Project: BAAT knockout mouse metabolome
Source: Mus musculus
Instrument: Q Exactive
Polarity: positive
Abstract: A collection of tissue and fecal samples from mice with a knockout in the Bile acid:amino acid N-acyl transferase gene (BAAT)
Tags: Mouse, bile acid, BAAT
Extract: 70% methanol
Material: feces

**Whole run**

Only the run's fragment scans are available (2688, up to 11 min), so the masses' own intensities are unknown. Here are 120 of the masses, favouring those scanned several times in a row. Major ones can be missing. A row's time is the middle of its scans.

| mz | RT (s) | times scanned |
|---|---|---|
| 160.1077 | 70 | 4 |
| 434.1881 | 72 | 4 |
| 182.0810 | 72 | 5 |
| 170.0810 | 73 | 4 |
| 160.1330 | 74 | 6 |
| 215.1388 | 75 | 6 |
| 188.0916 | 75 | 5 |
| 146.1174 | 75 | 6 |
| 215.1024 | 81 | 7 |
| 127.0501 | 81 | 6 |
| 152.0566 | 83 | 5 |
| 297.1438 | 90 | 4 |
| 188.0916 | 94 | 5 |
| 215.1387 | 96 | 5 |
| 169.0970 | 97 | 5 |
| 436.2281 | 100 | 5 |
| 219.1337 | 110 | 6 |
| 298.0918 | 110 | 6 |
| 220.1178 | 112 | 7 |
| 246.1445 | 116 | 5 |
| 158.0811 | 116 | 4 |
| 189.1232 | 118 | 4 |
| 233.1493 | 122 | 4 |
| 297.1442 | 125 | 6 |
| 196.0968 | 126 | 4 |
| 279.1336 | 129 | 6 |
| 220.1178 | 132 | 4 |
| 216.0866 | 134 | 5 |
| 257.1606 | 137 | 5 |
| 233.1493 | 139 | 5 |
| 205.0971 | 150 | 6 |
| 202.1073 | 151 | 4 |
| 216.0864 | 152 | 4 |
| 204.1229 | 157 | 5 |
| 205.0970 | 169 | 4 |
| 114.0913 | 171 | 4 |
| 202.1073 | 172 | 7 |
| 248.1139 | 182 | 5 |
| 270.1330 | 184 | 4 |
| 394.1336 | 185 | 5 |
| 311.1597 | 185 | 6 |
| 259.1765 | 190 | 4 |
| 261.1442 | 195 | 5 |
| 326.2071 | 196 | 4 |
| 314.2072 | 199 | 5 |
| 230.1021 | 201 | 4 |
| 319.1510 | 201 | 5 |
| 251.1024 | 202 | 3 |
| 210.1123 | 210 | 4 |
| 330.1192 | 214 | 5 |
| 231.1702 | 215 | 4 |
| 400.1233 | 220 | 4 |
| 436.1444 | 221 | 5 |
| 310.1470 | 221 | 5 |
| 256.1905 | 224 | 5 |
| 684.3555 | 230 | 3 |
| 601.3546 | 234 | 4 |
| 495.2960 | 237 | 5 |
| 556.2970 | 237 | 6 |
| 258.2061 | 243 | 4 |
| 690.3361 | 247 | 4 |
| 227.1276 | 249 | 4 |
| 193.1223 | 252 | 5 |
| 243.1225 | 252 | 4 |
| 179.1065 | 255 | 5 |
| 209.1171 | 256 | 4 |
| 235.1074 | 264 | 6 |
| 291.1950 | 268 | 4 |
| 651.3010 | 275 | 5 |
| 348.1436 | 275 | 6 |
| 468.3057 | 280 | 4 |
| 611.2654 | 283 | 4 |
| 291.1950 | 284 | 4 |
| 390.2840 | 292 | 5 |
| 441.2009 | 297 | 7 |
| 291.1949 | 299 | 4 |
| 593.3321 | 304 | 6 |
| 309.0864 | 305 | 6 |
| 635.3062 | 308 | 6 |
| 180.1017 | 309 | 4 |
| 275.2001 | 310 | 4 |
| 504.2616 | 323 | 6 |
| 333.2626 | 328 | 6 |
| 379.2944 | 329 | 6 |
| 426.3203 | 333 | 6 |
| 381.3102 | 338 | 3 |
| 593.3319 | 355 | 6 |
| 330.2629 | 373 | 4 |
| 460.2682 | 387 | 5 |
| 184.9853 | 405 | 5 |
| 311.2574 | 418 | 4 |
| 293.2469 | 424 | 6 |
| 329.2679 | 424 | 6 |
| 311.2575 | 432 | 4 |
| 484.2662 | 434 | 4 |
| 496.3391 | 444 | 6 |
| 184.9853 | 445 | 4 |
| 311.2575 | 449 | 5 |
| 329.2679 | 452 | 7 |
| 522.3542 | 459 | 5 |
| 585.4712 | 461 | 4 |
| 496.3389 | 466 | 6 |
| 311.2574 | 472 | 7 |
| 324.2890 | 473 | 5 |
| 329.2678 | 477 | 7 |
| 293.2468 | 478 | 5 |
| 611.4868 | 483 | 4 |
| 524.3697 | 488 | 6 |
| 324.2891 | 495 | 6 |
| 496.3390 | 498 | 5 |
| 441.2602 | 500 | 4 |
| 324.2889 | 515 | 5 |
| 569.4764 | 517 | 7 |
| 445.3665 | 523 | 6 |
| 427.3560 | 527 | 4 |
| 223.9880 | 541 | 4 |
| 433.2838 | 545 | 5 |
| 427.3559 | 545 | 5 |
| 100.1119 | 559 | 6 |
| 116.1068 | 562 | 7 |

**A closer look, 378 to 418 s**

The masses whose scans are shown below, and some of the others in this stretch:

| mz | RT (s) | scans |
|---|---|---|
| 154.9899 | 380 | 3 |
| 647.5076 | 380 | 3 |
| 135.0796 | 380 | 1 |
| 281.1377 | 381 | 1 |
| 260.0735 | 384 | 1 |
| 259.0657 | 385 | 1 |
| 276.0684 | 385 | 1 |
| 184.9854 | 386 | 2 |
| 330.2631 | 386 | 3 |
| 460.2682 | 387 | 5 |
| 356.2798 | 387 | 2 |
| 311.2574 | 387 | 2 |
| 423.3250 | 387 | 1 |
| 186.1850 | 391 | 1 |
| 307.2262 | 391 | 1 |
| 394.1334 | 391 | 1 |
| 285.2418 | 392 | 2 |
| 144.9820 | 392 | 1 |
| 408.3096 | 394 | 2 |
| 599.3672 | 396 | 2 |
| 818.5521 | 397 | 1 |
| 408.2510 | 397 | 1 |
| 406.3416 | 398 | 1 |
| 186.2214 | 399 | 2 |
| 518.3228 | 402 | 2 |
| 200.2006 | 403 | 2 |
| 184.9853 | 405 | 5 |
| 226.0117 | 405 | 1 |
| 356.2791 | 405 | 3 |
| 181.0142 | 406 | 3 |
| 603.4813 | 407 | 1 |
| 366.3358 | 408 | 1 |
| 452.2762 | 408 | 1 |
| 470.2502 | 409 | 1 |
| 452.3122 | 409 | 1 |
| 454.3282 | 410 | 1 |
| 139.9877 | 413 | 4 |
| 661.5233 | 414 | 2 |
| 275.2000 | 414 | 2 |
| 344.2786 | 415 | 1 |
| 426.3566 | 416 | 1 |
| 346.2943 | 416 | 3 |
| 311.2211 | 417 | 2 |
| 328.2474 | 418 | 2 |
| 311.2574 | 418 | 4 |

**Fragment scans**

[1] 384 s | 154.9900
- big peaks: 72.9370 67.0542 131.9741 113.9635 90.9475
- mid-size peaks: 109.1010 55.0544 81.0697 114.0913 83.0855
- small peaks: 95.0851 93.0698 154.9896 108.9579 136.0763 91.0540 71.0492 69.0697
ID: Likely iron adduct ion: FeC4H7N2O+. Estimated probability 0.95.

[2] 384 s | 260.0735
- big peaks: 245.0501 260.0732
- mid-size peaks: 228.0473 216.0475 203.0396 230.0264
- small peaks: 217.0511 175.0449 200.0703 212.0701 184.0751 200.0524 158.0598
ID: Ion C14H14NO2S+, likely [M+H]+ of C14H13NO2S; structure open. Estimated probability 0.86.
Assigned peaks: 260.0732 C14H14NO2S+ (precursor); 245.0501 C13H11NO2S+•; 230.0264 C12H8NO2S+; 228.0473 C13H10NOS+; 216.0475 C12H10NOS+; 203.0396 C11H9NOS+•

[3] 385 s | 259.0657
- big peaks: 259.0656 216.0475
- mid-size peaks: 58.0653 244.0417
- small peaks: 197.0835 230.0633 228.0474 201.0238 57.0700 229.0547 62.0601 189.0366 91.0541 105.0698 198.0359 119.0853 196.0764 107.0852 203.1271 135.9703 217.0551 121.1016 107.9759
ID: Ranked ion formulas (unconfirmed): C11H16ClN2OS+ 0.11. Fragments with one fitting formula: 58.0653 C3H8N+, 57.0700 C4H9+.

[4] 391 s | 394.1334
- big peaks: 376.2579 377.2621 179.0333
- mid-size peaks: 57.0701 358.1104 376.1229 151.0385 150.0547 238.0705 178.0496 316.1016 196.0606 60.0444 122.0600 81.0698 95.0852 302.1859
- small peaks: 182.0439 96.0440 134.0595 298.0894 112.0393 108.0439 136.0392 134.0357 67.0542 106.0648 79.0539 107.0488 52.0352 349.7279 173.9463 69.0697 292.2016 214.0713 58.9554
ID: Composition C15H24NO11+; not identified further. Estimated probability 0.92.
Assigned peaks: 376.1229 C15H22NO10+; 316.1016 C13H18NO8+; 214.0713 C9H12NO5+; 196.0606 C9H10NO4+; 182.0439 C8H8NO4+; 179.0333 C9H7O4+; 178.0496 C9H8NO3+; 151.0385 C8H7O3+; 150.0547 C8H8NO2+; 136.0392 C7H6NO2+; 134.0595 C8H8NO+; 122.0600 C7H8NO+; 112.0393 C5H6NO2+; 108.0439 C6H6NO+; 107.0488 C7H7O+; 106.0648 C7H8N+; 96.0440 C5H6NO+; 95.0852 C7H11+; 81.0698 C6H9+; 79.0539 C6H7+; 69.0697 C5H9+; 67.0542 C5H7+; 60.0444 C2H6NO+; 57.0701 C4H9+

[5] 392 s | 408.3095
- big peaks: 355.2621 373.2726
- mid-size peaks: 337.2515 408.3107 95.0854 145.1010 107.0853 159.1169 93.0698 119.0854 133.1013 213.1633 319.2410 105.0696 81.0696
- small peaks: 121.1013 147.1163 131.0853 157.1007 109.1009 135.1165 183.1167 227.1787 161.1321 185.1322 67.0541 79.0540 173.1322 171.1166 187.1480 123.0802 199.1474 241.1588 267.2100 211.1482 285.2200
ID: [M+NH4]+ of C24H38O4; a weak lead is 7alpha-hydroxy-3-oxo-5beta-cholan-24-oate, CC(CCC(=O)O)C1CCC2C3C(O)CC4CC(=O)CCC4(C)C3CCC12C or something close to it. Estimated probability 0.67. Likely class: Steroids and steroid derivatives.
Assigned peaks: 408.3107 C24H42NO4+ (precursor); 373.2726 C24H37O3+; 355.2621 C24H35O2+; 337.2515 C24H33O+; 319.2410 C24H31+; 213.1633 C16H21+; 199.1474 C15H19+; 187.1480 C14H19+; 185.1322 C14H17+; 183.1167 C14H15+; 173.1322 C13H17+; 171.1166 C13H15+; 161.1321 C12H17+; 159.1169 C12H15+; 157.1007 C12H13+; 147.1163 C11H15+; 145.1010 C11H13+; 135.1165 C10H15+; 133.1013 C10H13+; 131.0853 C10H11+; 123.0802 C8H11O+; 121.1013 C9H13+; 119.0854 C9H11+; 109.1009 C8H13+; 107.0853 C8H11+; 105.0696 C8H9+; 95.0854 C7H11+; 93.0698 C7H9+; 81.0696 C6H9+; 79.0540 C6H7+; 67.0541 C5H7+

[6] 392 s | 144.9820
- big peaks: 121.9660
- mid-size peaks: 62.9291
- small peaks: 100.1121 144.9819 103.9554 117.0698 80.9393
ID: Likely inorganic or metal-containing ion. Estimated probability 0.80.

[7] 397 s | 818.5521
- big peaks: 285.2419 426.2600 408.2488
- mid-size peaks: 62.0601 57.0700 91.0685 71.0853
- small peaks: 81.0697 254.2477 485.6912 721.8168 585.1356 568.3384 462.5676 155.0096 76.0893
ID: Tentative composition C48H77NNaO8+. Another ion of the same compound would help confirm this. Estimated probability 0.70.
Assigned peaks: 426.2600 C24H37NNaO4+; 285.2419 C17H33O3+; 254.2477 C16H32NO+; 81.0697 C6H9+; 71.0853 C5H11+; 62.0601 C2H8NO+; 57.0700 C4H9+

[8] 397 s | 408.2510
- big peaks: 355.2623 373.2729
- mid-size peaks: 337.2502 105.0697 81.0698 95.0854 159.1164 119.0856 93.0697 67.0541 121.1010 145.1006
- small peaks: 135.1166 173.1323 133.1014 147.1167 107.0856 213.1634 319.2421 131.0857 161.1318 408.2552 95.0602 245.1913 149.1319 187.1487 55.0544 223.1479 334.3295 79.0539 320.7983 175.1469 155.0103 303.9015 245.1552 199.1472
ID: Fragments with one fitting formula: 173.1323 C13H17+, 161.1318 C12H17+, 159.1164 C12H15+, 149.1319 C11H17+, 147.1167 C11H15+, 145.1006 C11H13+, 135.1166 C10H15+, 133.1014 C10H13+, 131.0857 C10H11+, 121.1010 C9H13+, 119.0856 C9H11+, 107.0856 C8H11+, 105.0697 C8H9+, 95.0854 C7H11+, 95.0602 C5H7N2+, 93.0697 C7H9+, 81.0698 C6H9+, 67.0541 C5H7+, 55.0544 C4H7+.

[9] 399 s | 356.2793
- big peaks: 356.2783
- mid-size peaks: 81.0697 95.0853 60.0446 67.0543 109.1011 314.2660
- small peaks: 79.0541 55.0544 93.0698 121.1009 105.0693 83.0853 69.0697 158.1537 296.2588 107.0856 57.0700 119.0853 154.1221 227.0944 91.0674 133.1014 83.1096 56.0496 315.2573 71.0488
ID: Ion C20H38NO4+, likely [M+H]+ of C20H37NO4; structure open. Estimated probability 0.77.
Assigned peaks: 356.2783 C20H38NO4+ (precursor); 296.2588 C18H34NO2+; 158.1537 C9H20NO+; 154.1221 C9H16NO+; 133.1014 C10H13+; 121.1009 C9H13+; 119.0853 C9H11+; 109.1011 C8H13+; 107.0856 C8H11+; 105.0693 C8H9+; 95.0853 C7H11+; 93.0698 C7H9+; 83.0853 C6H11+; 81.0697 C6H9+; 79.0541 C6H7+; 71.0488 C4H7O+; 69.0697 C5H9+; 67.0543 C5H7+; 60.0446 C2H6NO+; 57.0700 C4H9+; 56.0496 C3H6N+; 55.0544 C4H7+

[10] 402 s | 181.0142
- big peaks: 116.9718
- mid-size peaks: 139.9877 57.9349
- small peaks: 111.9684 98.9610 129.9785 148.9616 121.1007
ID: Likely inorganic or metal-containing ion. Estimated probability 0.80.

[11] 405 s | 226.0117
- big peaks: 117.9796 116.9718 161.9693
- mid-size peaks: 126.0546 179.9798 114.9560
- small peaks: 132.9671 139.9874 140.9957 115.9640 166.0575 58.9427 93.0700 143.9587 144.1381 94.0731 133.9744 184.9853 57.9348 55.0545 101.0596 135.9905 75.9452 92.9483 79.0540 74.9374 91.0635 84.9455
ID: Likely inorganic or metal-containing ion. Estimated probability 0.80.

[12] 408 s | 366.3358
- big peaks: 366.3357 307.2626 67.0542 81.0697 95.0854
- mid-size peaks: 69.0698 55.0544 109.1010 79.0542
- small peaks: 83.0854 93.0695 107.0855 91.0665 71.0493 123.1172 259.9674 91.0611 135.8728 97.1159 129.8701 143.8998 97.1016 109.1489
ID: A weak lead: FA 18:2 ester of choline, C23H44NO2, [M]+. Estimated probability 0.63.
Assigned peaks: 366.3357 C23H44NO2+ (precursor); 307.2626 C20H35O2+; 123.1172 C9H15+; 109.1010 C8H13+; 107.0855 C8H11+; 97.1016 C7H13+; 95.0854 C7H11+; 93.0695 C7H9+; 83.0854 C6H11+; 81.0697 C6H9+; 79.0542 C6H7+; 71.0493 C4H7O+; 69.0698 C5H9+; 67.0542 C5H7+; 55.0544 C4H7+

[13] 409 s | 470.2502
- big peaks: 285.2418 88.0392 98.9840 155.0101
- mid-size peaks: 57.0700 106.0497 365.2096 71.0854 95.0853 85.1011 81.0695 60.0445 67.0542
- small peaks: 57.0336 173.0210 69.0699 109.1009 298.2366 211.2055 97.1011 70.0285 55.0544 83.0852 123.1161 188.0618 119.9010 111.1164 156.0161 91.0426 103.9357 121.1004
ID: A weak lead: LPS 14:0, C20H40NO9P, [M+H]+. Estimated probability 0.59.
Assigned peaks: 298.2366 C17H32NO3+; 285.2418 C17H33O3+; 211.2055 C14H27O+; 173.0210 C3H10O6P+; 155.0101 C3H8O5P+; 109.1009 C8H13+; 106.0497 C3H8NO3+; 98.9840 H4O4P+; 97.1011 C7H13+; 95.0853 C7H11+; 88.0392 C3H6NO2+; 85.1011 C6H13+; 81.0695 C6H9+; 71.0854 C5H11+; 70.0285 C3H4NO+; 69.0699 C5H9+; 67.0542 C5H7+; 60.0445 C2H6NO+; 57.0700 C4H9+; 57.0336 C3H5O+; 55.0544 C4H7+

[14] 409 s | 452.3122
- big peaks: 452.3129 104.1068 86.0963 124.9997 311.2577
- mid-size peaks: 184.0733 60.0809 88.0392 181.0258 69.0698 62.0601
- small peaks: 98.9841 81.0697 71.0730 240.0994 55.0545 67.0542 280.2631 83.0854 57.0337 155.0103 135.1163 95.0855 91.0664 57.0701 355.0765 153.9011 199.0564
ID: Ion C22H47NO6P+, likely [M+H]+ of C22H46NO6P; structure open. Estimated probability 0.96. Likely class: Glycerophospholipids.
Assigned peaks: 452.3129 C22H47NO6P+ (precursor); 311.2577 C19H35O3+; 280.2631 C18H34NO+; 240.0994 C8H19NO5P+; 184.0733 C5H15NO4P+; 181.0258 C5H10O5P+; 155.0103 C3H8O5P+; 135.1163 C10H15+; 124.9997 C2H6O4P+; 104.1068 C5H14NO+; 98.9841 H4O4P+; 95.0855 C7H11+; 88.0392 C3H6NO2+; 86.0963 C5H12N+; 83.0854 C6H11+; 81.0697 C6H9+; 69.0698 C5H9+; 67.0542 C5H7+; 62.0601 C2H8NO+; 60.0809 C3H10N+; 57.0701 C4H9+; 57.0337 C3H5O+; 55.0545 C4H7+

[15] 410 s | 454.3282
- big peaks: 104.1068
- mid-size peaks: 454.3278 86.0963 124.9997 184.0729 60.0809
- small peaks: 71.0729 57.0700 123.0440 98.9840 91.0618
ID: Likely the lipid LPC O-14:0 (C22H48NO6P, [M+H]+). Estimated probability 0.81.
Assigned peaks: 454.3278 C22H49NO6P+ (precursor); 184.0729 C5H15NO4P+; 124.9997 C2H6O4P+; 104.1068 C5H14NO+; 86.0963 C5H12N+; 60.0809 C3H10N+

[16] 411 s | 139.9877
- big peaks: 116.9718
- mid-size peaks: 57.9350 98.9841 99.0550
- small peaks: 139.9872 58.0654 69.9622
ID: Likely inorganic or metal-containing ion. This scan alone may not settle the call. Estimated probability 0.78.

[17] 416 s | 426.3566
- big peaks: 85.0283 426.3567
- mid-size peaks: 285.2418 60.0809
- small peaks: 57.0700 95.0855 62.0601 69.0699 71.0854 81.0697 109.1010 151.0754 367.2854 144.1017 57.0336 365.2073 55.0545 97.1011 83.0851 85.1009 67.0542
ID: Level 3: CAR 18:1 | C25H47NO4 | [M+H]+.
Assigned peaks: 426.3567 C25H48NO4+ (precursor); 285.2418 C17H33O3+; 95.0855 C7H11+; 85.0283 C4H5O2+; 81.0697 C6H9+; 71.0854 C5H11+; 69.0699 C5H9+; 62.0601 C2H8NO+; 60.0809 C3H10N+; 57.0700 C4H9+

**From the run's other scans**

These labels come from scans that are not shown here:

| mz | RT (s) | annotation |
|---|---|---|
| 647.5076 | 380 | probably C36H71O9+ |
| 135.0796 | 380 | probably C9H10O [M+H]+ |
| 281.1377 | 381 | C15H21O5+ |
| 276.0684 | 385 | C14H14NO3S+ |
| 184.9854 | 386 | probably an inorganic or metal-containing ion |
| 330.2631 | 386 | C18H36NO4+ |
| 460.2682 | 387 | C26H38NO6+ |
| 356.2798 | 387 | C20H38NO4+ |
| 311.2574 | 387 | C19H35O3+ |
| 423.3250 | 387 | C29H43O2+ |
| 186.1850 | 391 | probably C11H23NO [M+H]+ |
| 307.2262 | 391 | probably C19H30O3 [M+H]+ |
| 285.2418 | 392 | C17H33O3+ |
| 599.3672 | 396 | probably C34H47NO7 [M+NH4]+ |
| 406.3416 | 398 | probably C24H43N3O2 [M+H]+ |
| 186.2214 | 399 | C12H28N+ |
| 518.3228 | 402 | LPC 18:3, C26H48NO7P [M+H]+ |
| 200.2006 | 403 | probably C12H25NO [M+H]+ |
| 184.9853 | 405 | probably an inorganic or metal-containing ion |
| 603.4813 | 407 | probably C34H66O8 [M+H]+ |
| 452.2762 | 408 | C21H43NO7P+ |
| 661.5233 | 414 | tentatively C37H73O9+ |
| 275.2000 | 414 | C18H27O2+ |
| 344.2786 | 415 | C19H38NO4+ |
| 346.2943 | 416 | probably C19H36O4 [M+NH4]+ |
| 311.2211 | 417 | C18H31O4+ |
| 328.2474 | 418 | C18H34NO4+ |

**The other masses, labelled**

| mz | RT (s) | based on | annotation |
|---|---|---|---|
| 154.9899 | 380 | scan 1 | probably an iron adduct ion |
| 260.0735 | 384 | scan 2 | probably C14H13NO2S [M+H]+ |
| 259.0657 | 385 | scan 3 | unknown |
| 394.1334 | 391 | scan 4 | C15H24NO11+ |
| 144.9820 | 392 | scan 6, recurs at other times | probably an inorganic or metal-containing ion (perhaps background, or a peak's tail) |
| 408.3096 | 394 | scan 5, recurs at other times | tentatively 7alpha-hydroxy-3-oxo-5beta-cholan-24-oate or an isomer, C24H38O4 [M+NH4]+ (perhaps background, or a peak's tail) |
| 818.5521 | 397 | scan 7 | tentatively C48H77NNaO8+ |
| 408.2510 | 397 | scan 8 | unknown |
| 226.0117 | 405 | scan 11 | probably an inorganic or metal-containing ion |
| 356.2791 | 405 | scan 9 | probably C20H37NO4 [M+H]+ |
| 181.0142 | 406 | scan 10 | probably an inorganic or metal-containing ion |
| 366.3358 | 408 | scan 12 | tentatively FA 18:2 ester of choline, C23H44NO2 [M]+ |
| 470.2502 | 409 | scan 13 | tentatively LPS 14:0, C20H40NO9P [M+H]+ |
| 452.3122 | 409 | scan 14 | probably C22H46NO6P [M+H]+ |
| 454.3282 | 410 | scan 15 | likely LPC O-14:0, C22H48NO6P [M+H]+ |
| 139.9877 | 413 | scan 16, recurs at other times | probably an inorganic or metal-containing ion (perhaps background, or a peak's tail) |
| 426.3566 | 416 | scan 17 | CAR 18:1, C25H47NO4 [M+H]+ |
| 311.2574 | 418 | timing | probably [M+H-H2O]+ of the molecule that gives 346.2943 (C19H36O4) |

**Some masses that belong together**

- At 416 s, 2 masses probably come from one molecule, C19H36O4: 346.2943 [M+NH4]+ and 311.2574 [M+H-H2O]+.